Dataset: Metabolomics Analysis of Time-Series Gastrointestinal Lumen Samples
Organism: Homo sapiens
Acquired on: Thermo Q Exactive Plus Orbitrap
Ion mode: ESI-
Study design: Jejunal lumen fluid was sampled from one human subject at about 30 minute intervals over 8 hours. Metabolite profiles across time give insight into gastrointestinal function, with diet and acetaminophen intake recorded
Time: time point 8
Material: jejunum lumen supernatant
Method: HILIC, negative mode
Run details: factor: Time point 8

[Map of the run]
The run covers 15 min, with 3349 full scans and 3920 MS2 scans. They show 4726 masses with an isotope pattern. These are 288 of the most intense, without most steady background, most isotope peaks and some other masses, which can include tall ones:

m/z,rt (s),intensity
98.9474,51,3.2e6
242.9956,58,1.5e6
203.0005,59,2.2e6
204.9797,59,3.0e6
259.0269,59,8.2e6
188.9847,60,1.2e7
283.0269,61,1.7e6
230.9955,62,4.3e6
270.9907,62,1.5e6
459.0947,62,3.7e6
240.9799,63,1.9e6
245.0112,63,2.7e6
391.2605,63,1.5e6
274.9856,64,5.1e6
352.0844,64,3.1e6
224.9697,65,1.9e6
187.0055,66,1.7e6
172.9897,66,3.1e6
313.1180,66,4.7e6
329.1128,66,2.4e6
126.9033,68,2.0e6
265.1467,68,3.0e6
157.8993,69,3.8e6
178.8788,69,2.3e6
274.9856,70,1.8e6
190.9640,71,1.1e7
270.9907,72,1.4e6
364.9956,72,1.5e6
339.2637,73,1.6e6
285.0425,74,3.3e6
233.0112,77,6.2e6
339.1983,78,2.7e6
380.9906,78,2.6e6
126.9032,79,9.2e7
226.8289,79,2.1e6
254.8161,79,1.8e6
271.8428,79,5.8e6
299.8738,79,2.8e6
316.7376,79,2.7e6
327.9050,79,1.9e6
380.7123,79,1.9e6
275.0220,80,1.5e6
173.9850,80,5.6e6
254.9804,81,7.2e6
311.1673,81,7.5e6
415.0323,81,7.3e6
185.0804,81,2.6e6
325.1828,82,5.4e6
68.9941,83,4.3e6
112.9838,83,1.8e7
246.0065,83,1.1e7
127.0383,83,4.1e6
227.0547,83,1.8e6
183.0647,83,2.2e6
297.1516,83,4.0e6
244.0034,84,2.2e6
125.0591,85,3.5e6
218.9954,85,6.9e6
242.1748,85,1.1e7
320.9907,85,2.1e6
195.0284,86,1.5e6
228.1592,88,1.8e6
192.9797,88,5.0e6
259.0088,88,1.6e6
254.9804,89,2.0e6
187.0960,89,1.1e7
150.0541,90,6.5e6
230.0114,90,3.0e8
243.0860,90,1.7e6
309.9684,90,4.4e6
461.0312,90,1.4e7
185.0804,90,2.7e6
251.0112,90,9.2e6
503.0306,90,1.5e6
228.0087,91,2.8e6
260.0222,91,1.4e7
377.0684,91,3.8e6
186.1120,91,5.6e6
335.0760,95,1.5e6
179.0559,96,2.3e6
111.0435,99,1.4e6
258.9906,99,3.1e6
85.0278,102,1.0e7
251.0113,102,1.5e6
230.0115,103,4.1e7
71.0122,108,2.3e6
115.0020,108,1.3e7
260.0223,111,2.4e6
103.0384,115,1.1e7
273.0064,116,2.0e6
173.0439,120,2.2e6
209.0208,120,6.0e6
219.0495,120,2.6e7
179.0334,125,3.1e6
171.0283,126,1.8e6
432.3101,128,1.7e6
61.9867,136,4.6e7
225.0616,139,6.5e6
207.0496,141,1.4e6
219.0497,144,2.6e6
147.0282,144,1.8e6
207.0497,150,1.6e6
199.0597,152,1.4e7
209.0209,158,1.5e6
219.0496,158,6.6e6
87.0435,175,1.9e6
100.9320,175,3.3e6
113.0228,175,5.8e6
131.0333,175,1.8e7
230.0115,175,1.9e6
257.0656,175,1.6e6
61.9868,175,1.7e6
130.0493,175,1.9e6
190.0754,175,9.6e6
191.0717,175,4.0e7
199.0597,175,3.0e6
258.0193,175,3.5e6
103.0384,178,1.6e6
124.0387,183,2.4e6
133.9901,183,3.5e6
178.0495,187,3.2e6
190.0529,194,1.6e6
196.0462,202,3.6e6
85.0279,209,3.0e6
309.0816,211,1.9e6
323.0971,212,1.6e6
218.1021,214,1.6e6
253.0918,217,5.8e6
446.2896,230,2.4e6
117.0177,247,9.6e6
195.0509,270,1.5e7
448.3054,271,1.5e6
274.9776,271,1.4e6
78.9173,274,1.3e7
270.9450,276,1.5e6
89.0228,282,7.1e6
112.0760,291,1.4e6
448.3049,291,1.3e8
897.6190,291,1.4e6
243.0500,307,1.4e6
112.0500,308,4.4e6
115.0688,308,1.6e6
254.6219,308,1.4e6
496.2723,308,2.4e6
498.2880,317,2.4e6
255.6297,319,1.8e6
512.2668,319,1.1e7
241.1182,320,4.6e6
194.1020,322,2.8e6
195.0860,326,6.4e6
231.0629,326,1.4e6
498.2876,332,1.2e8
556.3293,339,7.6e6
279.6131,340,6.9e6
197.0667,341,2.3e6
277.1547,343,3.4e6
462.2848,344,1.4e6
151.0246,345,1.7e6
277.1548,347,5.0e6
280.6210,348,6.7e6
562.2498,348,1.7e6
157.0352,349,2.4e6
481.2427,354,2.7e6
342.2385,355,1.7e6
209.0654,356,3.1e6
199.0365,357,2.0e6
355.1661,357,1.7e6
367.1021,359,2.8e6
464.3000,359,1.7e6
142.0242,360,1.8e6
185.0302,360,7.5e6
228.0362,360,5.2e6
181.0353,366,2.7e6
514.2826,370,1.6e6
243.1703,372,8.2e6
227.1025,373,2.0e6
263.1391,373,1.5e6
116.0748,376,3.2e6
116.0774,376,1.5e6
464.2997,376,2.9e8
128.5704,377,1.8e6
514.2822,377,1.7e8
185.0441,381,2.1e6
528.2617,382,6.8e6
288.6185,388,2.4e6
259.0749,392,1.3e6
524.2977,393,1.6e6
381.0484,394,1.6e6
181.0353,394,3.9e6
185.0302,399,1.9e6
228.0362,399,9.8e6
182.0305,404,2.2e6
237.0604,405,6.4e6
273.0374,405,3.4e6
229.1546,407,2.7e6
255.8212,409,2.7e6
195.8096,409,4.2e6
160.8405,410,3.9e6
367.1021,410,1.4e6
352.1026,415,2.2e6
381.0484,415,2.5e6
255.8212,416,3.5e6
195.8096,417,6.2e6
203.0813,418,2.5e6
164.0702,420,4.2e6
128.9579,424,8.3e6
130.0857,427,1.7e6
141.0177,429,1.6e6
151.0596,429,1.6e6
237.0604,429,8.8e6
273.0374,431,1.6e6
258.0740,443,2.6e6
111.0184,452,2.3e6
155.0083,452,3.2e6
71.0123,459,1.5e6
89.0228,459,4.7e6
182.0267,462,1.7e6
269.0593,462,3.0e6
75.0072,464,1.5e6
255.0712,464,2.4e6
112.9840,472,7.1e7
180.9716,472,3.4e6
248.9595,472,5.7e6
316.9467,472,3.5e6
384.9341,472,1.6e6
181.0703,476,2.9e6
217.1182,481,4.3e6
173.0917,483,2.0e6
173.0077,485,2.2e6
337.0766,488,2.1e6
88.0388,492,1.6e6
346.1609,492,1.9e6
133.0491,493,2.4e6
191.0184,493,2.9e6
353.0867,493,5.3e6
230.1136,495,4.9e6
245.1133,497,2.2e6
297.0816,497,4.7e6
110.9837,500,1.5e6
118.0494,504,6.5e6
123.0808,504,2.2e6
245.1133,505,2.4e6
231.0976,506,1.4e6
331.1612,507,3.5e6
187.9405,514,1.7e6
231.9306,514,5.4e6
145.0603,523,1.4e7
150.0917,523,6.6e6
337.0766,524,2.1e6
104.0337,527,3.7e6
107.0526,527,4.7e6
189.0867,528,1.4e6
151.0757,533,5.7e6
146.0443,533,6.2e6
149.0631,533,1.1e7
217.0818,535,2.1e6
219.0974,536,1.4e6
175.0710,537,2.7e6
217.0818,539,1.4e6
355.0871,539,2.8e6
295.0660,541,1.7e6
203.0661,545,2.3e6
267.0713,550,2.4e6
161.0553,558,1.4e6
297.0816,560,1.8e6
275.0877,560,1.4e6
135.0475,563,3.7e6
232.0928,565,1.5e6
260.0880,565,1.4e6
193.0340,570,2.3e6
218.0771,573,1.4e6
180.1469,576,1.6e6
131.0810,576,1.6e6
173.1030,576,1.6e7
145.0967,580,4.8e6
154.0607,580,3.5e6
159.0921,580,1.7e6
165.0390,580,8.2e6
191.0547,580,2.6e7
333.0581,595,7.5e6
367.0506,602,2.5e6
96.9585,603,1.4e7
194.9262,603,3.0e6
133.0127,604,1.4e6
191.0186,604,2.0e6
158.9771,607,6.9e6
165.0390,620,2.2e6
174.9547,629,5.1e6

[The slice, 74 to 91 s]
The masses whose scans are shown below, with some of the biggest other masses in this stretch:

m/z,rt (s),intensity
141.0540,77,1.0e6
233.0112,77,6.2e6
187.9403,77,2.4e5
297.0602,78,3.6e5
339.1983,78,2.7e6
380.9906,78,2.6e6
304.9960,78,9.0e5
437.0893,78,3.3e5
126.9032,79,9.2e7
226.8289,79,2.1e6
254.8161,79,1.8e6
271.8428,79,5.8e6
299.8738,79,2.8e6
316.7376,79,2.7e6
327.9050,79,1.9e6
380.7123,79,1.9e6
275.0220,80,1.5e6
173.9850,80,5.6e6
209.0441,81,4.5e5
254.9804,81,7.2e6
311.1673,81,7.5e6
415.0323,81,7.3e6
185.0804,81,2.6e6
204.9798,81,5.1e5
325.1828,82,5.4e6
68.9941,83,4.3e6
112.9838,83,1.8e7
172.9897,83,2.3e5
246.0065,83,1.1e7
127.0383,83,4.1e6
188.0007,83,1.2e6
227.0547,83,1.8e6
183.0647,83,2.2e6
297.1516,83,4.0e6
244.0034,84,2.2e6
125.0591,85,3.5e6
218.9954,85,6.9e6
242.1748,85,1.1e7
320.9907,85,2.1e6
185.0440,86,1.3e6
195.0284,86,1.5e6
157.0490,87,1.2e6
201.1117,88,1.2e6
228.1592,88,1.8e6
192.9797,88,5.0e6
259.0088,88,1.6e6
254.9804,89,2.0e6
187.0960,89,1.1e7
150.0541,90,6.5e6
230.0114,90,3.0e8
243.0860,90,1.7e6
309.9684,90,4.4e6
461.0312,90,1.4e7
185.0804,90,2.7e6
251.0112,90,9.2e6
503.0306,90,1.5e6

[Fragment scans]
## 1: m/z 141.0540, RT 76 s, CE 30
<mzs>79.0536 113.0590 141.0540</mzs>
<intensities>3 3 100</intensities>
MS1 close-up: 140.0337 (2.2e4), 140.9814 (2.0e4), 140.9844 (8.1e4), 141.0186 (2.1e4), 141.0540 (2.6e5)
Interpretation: Tentative composition C7H9O3-. Possibly formed in the source.
Peak formulas, by exact mass: 79.0536 C6H7- (loss of CH2O3); 113.0590 C6H9O2- (loss of CO); 141.0540 C7H9O3- precursor

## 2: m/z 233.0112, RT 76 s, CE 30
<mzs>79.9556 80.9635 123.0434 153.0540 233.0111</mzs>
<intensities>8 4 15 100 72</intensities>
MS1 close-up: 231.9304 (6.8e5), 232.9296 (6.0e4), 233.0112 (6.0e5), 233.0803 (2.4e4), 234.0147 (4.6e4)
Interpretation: C8H9O6S-; most likely C8H10O6S as [M-H]-. No structure assigned. Likely class: Organic sulfuric acids and derivatives.
Possible structures for C8H10O6S [M-H]- (probability): Hydroxy Tyrosol 4-Sulfate, O=S(=O)(O)Oc1ccc(CCO)cc1O (9%); Hydroxytyrosol 3'-sulfate, O=S(=O)(O)Oc1cc(CCO)ccc1O (6%); none of these (85%)
Peak formulas, by exact mass: 80.9635 HO3S-; 123.0434 C7H7O2-; 153.0540 C8H9O3- (loss of SO3); 233.0111 C8H9O6S- precursor

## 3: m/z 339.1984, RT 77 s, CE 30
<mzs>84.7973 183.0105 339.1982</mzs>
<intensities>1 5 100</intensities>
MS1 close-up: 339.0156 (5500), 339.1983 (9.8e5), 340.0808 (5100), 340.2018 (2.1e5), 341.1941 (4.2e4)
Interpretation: C19H31O3S-; most likely C19H32O3S as [M-H]-. No structure assigned. A better scan would help confirm this.
Possible structures for C19H32O3S [M-H]- (probability): 4-tridecylbenzenesulfonic acid, CCCCCCCCCCCCCc1ccc(S(=O)(=O)O)cc1 (34%); 4-tridecan-3-ylbenzenesulfonic acid, CCCCCCCCCCC(CC)c1ccc(S(=O)(=O)O)cc1 (3%); none of these (63%)
Peak formulas, by exact mass: 183.0105 C8H7O3S-; 339.1982 C19H31O3S- precursor

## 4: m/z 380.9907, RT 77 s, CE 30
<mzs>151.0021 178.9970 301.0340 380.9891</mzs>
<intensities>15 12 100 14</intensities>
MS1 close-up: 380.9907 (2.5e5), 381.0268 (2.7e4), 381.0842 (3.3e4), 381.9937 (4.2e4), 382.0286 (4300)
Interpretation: Tentatively quercetin 3'-sulfate, O=c1c(O)c(-c2ccc(O)c(OS(=O)(=O)O)c2)oc2cc(O)cc(O)c12 or a related isomer (C15H10O10S, [M-H]-). Likely class: Flavonoids.
Peak formulas, by exact mass: 301.0340 C15H9O7- (loss of SO3); 380.9891 C15H9O10S- precursor

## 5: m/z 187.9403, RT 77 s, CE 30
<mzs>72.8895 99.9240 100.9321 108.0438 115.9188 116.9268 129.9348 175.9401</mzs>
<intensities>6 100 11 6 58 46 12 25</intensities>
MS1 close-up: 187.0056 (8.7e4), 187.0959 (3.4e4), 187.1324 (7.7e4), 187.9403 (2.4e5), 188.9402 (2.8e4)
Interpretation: Reads as inorganic or metal-containing ion.

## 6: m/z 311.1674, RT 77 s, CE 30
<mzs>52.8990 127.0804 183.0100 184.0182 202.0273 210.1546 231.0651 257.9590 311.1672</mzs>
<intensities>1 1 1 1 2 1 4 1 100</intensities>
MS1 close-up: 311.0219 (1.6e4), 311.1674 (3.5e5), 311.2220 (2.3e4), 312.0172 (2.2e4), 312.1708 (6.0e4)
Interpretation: Ion formula C17H27O3S-; adduct and structure open. A better scan would help confirm this.

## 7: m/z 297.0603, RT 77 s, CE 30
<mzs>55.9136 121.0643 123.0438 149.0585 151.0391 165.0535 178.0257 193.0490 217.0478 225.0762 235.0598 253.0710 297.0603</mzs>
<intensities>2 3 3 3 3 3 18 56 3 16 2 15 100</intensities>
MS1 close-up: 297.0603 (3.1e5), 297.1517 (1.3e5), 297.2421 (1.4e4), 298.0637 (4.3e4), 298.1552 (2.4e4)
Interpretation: Ion formula C13H13O8-; adduct and structure open.
Peak formulas, by exact mass: 121.0643 C8H9O-; 123.0438 C7H7O2-; 149.0585 C9H9O2-; 151.0391 C8H7O3-; 165.0535 C9H9O3-; 193.0490 C10H9O4-; 217.0478 C12H9O4- (loss of CH4O4); 225.0762 C11H13O5- (loss of C2O3); 235.0598 C12H11O5- (loss of CH2O3); 253.0710 C12H13O6- (loss of CO2); 297.0603 C13H13O8- precursor

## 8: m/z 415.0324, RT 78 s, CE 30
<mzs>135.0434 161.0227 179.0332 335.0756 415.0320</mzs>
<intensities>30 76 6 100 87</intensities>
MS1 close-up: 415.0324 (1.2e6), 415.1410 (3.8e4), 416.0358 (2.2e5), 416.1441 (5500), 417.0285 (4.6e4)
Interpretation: Tentative composition C16H15O11S-.
Possible structures for C16H16O11S [M-H]- (probability): O=C(C=Cc1ccc(O)c(O)c1)OC1CC(C(=O)O)=CC(O)C1OS(=O)(=O)O (27%); none of these (73%)
Peak formulas, by exact mass: 135.0434 C8H7O2-; 161.0227 C9H5O3-; 179.0332 C9H7O4-; 335.0756 C16H15O8- (loss of SO3); 415.0320 C16H15O11S- precursor

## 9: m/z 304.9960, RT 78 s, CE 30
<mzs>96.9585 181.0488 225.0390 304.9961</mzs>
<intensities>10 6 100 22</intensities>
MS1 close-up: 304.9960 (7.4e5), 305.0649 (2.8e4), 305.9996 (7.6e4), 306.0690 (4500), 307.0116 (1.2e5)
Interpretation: C10H9O9S-; most likely C10H10O9S as [M-H]-. No structure assigned.
Peak formulas, by exact mass: 96.9585 HO4S-; 181.0488 C9H9O4-; 225.0390 C10H9O6- (loss of SO3); 304.9961 C10H9O9S- precursor

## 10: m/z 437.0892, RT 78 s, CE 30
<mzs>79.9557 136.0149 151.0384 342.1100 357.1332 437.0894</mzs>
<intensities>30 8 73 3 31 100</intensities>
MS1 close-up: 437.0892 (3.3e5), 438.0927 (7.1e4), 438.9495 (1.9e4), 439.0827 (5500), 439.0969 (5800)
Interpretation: Tentatively COc1cc(C2OCC3C(c4ccc(OS(=O)(=O)O)c(OC)c4)OCC23)ccc1O or a related isomer (C20H22O9S, [M-H]-). Likely class: Furanoid lignans.
Possible structures for C20H22O9S [M-H]- (probability): COc1cc(C2OCC3C(c4ccc(OS(=O)(=O)O)c(OC)c4)OCC23)ccc1O (39%); none of these (61%)
Peak formulas, by exact mass: 151.0384 C8H7O3-; 357.1332 C20H21O6- (loss of SO3); 437.0894 C20H21O9S- precursor

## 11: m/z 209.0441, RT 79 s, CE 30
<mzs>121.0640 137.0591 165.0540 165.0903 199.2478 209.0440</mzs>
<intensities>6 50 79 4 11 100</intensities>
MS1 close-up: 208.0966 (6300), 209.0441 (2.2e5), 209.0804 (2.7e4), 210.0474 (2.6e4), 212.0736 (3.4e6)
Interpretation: C10H9O5-; most likely C10H10O5 as [M-H]-. No structure assigned.
Peak formulas, by exact mass: 121.0640 C8H9O- (loss of C2O4); 137.0591 C8H9O2- (loss of C2O3); 165.0540 C9H9O3- (loss of CO2); 209.0440 C10H9O5- precursor

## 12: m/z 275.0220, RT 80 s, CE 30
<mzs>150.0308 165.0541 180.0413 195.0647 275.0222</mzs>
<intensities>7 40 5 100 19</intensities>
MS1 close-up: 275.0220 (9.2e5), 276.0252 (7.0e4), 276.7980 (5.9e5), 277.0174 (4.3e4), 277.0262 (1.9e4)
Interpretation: C10H11O7S-; most likely C10H12O7S as [M-H]-. No structure assigned.
Possible structures for C10H12O7S [M-H]- (probability): COc1cc(C(=O)CCO)ccc1OS(=O)(=O)O (in silico) (17%); none of these (83%)
Peak formulas, by exact mass: 165.0541 C9H9O3-; 195.0647 C10H11O4- (loss of SO3); 275.0222 C10H11O7S- precursor

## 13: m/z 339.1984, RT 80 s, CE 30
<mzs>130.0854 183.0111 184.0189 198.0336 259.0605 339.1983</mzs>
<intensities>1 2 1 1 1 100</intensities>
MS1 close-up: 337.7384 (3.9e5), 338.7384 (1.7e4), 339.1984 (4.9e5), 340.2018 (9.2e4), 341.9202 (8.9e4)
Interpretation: C19H31O3S-; most likely C19H32O3S as [M-H]-. No structure assigned.
Possible structures for C19H32O3S [M-H]- (probability): 4-tridecylbenzenesulfonic acid, CCCCCCCCCCCCCc1ccc(S(=O)(=O)O)cc1 (42%); 4-tridecan-3-ylbenzenesulfonic acid, CCCCCCCCCCC(CC)c1ccc(S(=O)(=O)O)cc1 (3%); none of these (55%)
Peak formulas, by exact mass: 183.0111 C8H7O3S-; 339.1983 C19H31O3S- precursor

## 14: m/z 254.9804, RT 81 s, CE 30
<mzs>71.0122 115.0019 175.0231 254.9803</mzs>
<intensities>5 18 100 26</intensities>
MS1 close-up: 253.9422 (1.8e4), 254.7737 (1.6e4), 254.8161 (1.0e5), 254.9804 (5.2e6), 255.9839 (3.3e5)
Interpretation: C6H7O9S-; most likely C6H8O9S as [M-H]-. No structure assigned.
Possible structures for C6H8O9S [M-H]- (probability): ascorbic acid 2-sulfate, O=C1OC(C(O)CO)C(O)=C1OS(=O)(=O)O (24%); Ascorbic acid 3-sulfate, O=C1OC(C(O)CO)C(OS(=O)(=O)O)=C1O (8%); none of these (68%)
Peak formulas, by exact mass: 71.0122 C3H3O2-; 115.0019 C4H3O4-; 175.0231 C6H7O6- (loss of SO3); 254.9803 C6H7O9S- precursor

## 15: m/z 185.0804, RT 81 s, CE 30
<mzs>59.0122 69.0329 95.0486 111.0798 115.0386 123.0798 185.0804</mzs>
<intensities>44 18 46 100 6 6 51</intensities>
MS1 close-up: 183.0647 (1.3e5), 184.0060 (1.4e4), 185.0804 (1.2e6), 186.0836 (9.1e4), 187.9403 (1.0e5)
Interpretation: Level 3: related to the [M-H]- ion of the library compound, CCC(C)(O)C1(C(=O)O)COC(=O)C1, with -O (-15.9949 Da). So [M-H]- of C9H14O4. Most simply one oxygen fewer (a deoxy form), position undetermined. Treat the relationship as a lead only.
Peak formulas, by exact mass: 59.0122 C2H3O2-; 95.0486 C6H7O- (loss of C3H6O3); 111.0798 C7H11O- (loss of C2H2O3); 123.0798 C8H11O- (loss of CH2O3); 185.0804 C9H13O4- precursor

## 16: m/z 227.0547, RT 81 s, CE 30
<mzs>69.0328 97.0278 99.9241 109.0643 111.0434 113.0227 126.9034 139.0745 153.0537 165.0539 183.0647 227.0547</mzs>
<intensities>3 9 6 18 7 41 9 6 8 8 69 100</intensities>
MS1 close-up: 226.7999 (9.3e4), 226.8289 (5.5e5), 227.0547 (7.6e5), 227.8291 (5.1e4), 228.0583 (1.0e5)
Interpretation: Ion formula C10H11O6-; adduct and structure open.
Peak formulas, by exact mass: 69.0328 C4H5O-; 97.0278 C5H5O2-; 109.0643 C7H9O-; 111.0434 C6H7O2-; 113.0227 C5H5O3-; 139.0745 C8H11O2- (loss of C2O4); 153.0537 C8H9O3- (loss of C2H2O3); 165.0539 C9H9O3- (loss of CH2O3); 183.0647 C9H11O4- (loss of CO2); 227.0547 C10H11O6- precursor

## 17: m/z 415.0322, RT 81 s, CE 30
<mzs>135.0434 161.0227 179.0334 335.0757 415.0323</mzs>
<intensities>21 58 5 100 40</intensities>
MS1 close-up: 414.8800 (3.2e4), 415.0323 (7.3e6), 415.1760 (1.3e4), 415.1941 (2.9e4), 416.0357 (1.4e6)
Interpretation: Tentative composition C16H15O11S-.
Possible structures for C16H16O11S [M-H]- (probability): O=C(C=Cc1ccc(O)c(O)c1)OC1CC(C(=O)O)=CC(O)C1OS(=O)(=O)O (27%); none of these (73%)
Peak formulas, by exact mass: 135.0434 C8H7O2-; 161.0227 C9H5O3-; 179.0334 C9H7O4-; 335.0757 C16H15O8- (loss of SO3); 415.0323 C16H15O11S- precursor

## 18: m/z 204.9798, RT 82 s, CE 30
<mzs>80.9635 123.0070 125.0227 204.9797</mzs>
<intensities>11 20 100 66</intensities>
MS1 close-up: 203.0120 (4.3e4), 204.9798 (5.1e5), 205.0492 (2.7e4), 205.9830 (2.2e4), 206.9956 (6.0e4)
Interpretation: C6H5O6S-; most likely C6H6O6S as [M-H]-. No structure assigned. Likely class: Organic sulfuric acids and derivatives.
Possible structures for C6H6O6S [M-H]- (probability): Pyrogallol-2-O-sulfate, O=S(=O)(O)Oc1c(O)cccc1O (6%); 4-hydroxycatechol sulfate, O=S(=O)(O)Oc1cc(O)ccc1O (6%); Pyrogallol-1-O-sulphate, O=S(=O)(O)Oc1cccc(O)c1O (4%); (3,4-dihydroxyphenyl) hydrogen sulfate, O=S(=O)(O)Oc1ccc(O)c(O)c1 (in silico) (4%); none of these (80%)
Peak formulas, by exact mass: 80.9635 HO3S-; 125.0227 C6H5O3- (loss of SO3); 204.9797 C6H5O6S- precursor

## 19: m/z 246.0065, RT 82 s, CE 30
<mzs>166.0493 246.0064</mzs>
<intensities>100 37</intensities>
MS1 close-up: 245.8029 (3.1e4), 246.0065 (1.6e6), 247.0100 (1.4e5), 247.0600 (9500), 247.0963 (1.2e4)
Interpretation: C8H8NO6S-; most likely C8H9NO6S as [M-H]-. No structure assigned. Likely class: Organic sulfuric acids and derivatives.
Peak formulas, by exact mass: 166.0493 C8H8NO3- (loss of SO3); 246.0064 C8H8NO6S- precursor

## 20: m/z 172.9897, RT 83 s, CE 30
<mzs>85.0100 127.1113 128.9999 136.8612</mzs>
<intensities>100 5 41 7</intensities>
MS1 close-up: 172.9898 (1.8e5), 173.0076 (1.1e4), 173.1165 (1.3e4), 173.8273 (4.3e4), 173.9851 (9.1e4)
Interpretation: Ion formula C6H5O4S-; adduct and structure open. This ion alone may not settle the call.
Peak formulas, by exact mass: 85.0100 C4H5S- (loss of C2O4); 128.9999 C5H5O2S- (loss of CO2)

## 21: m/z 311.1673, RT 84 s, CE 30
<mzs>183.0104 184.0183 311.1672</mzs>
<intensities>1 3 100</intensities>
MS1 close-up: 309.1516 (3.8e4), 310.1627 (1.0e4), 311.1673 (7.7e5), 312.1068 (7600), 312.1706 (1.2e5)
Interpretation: C17H27O3S-; most likely C17H28O3S as [M-H]-. No structure assigned. Likely class: Benzene and substituted derivatives. A better scan would help confirm this.
Possible structures for C17H28O3S [M-H]- (probability): 4-undecan-2-ylbenzenesulfonic acid, CCCCCCCCCC(C)c1ccc(S(=O)(=O)O)cc1 (17%); none of these (83%)
Peak formulas, by exact mass: 183.0104 C8H7O3S-; 311.1672 C17H27O3S- precursor

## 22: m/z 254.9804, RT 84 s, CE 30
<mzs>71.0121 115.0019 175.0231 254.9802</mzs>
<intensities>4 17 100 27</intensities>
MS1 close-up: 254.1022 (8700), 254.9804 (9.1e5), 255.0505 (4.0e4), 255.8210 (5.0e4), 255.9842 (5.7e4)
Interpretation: C6H7O9S-; most likely C6H8O9S as [M-H]-. No structure assigned.
Possible structures for C6H8O9S [M-H]- (probability): ascorbic acid 2-sulfate, O=C1OC(C(O)CO)C(O)=C1OS(=O)(=O)O (24%); Ascorbic acid 3-sulfate, O=C1OC(C(O)CO)C(OS(=O)(=O)O)=C1O (8%); none of these (68%)
Peak formulas, by exact mass: 71.0121 C3H3O2-; 115.0019 C4H3O4-; 175.0231 C6H7O6- (loss of SO3); 254.9802 C6H7O9S- precursor

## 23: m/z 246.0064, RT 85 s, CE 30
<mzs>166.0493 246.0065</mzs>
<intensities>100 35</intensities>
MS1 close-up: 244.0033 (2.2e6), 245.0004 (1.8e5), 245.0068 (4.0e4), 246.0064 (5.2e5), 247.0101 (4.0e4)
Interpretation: C8H8NO6S-; most likely C8H9NO6S as [M-H]-. No structure assigned. Likely class: Organic sulfuric acids and derivatives.
Peak formulas, by exact mass: 166.0493 C8H8NO3- (loss of SO3); 246.0065 C8H8NO6S- precursor

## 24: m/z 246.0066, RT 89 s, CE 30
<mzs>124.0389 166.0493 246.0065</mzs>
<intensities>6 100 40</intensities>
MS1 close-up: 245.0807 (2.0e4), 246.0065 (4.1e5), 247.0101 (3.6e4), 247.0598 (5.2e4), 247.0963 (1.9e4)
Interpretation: C8H8NO6S-; most likely C8H9NO6S as [M-H]-. No structure assigned.
Possible structures for C8H9NO6S [M-H]- (probability): [5-(2-aminoacetyl)-2-hydroxyphenyl] hydrogen sulfate, NCC(=O)c1ccc(O)c(OS(=O)(=O)O)c1 (8%); CCc1ccc(OS(=O)(=O)O)cc1[N+](=O)[O-] (in silico) (8%); (5-acetamido-2-hydroxyphenyl) hydrogen sulfate, CC(=O)Nc1ccc(O)c(OS(=O)(=O)O)c1 (3%); none of these (81%)
Peak formulas, by exact mass: 124.0389 C6H6NO2-; 166.0493 C8H8NO3- (loss of SO3); 246.0065 C8H8NO6S- precursor

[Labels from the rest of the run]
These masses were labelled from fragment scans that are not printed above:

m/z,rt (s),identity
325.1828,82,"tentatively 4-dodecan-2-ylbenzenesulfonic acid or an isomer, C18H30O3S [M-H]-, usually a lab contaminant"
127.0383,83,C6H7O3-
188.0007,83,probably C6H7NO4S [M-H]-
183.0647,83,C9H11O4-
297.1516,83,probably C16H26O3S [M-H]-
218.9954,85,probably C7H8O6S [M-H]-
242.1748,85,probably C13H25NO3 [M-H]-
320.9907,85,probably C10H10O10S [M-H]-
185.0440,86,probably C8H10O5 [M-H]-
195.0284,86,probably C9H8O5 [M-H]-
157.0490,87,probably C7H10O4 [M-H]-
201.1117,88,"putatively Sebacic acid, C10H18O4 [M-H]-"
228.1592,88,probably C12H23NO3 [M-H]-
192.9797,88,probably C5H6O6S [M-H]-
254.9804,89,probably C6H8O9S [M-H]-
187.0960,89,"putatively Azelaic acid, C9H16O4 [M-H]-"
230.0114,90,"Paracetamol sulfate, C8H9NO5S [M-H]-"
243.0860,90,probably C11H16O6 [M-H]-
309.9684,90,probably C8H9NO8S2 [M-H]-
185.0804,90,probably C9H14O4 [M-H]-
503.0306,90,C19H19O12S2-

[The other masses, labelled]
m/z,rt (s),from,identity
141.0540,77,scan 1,tentatively C7H9O3-
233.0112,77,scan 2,probably C8H10O6S [M-H]-
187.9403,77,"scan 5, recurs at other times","probably an inorganic or metal-containing ion (perhaps background, or a peak's tail)"
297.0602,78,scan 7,C13H13O8-
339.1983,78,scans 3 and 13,probably C19H32O3S [M-H]-
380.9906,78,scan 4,"tentatively quercetin 3'-sulfate or an isomer, C15H10O10S [M-H]-"
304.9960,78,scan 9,probably C10H10O9S [M-H]-
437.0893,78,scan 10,"tentatively COc1cc(C2OCC3C(c4ccc(OS(=O)(=O)O)c(OC)c4)OCC23)ccc1O or an isomer, C20H22O9S [M-H]-"
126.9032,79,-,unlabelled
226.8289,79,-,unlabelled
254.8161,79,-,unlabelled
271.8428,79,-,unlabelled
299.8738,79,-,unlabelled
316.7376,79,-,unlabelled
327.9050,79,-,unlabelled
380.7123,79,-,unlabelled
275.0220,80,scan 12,probably C10H12O7S [M-H]-
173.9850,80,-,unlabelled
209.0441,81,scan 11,probably C10H10O5 [M-H]-
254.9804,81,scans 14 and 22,probably C6H8O9S [M-H]-
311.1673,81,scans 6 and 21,probably C17H28O3S [M-H]-
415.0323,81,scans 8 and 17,tentatively C16H15O11S-
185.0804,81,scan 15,probably C9H14O4 [M-H]-
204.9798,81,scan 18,probably C6H6O6S [M-H]-
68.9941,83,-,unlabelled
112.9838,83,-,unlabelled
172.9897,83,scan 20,probably C6H5O4S-
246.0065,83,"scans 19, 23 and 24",probably C8H9NO6S [M-H]-
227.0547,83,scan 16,C10H11O6-
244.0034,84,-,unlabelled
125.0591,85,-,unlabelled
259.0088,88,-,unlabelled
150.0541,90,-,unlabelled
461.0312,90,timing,probably [2M-H]- of the molecule that gives 230.0114 (Paracetamol sulfate)
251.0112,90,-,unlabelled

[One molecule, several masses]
- At 90 s, 2 masses probably come from one molecule, Paracetamol sulfate (C8H9NO5S): 230.0114 [M-H]- and 461.0312 [2M-H]-.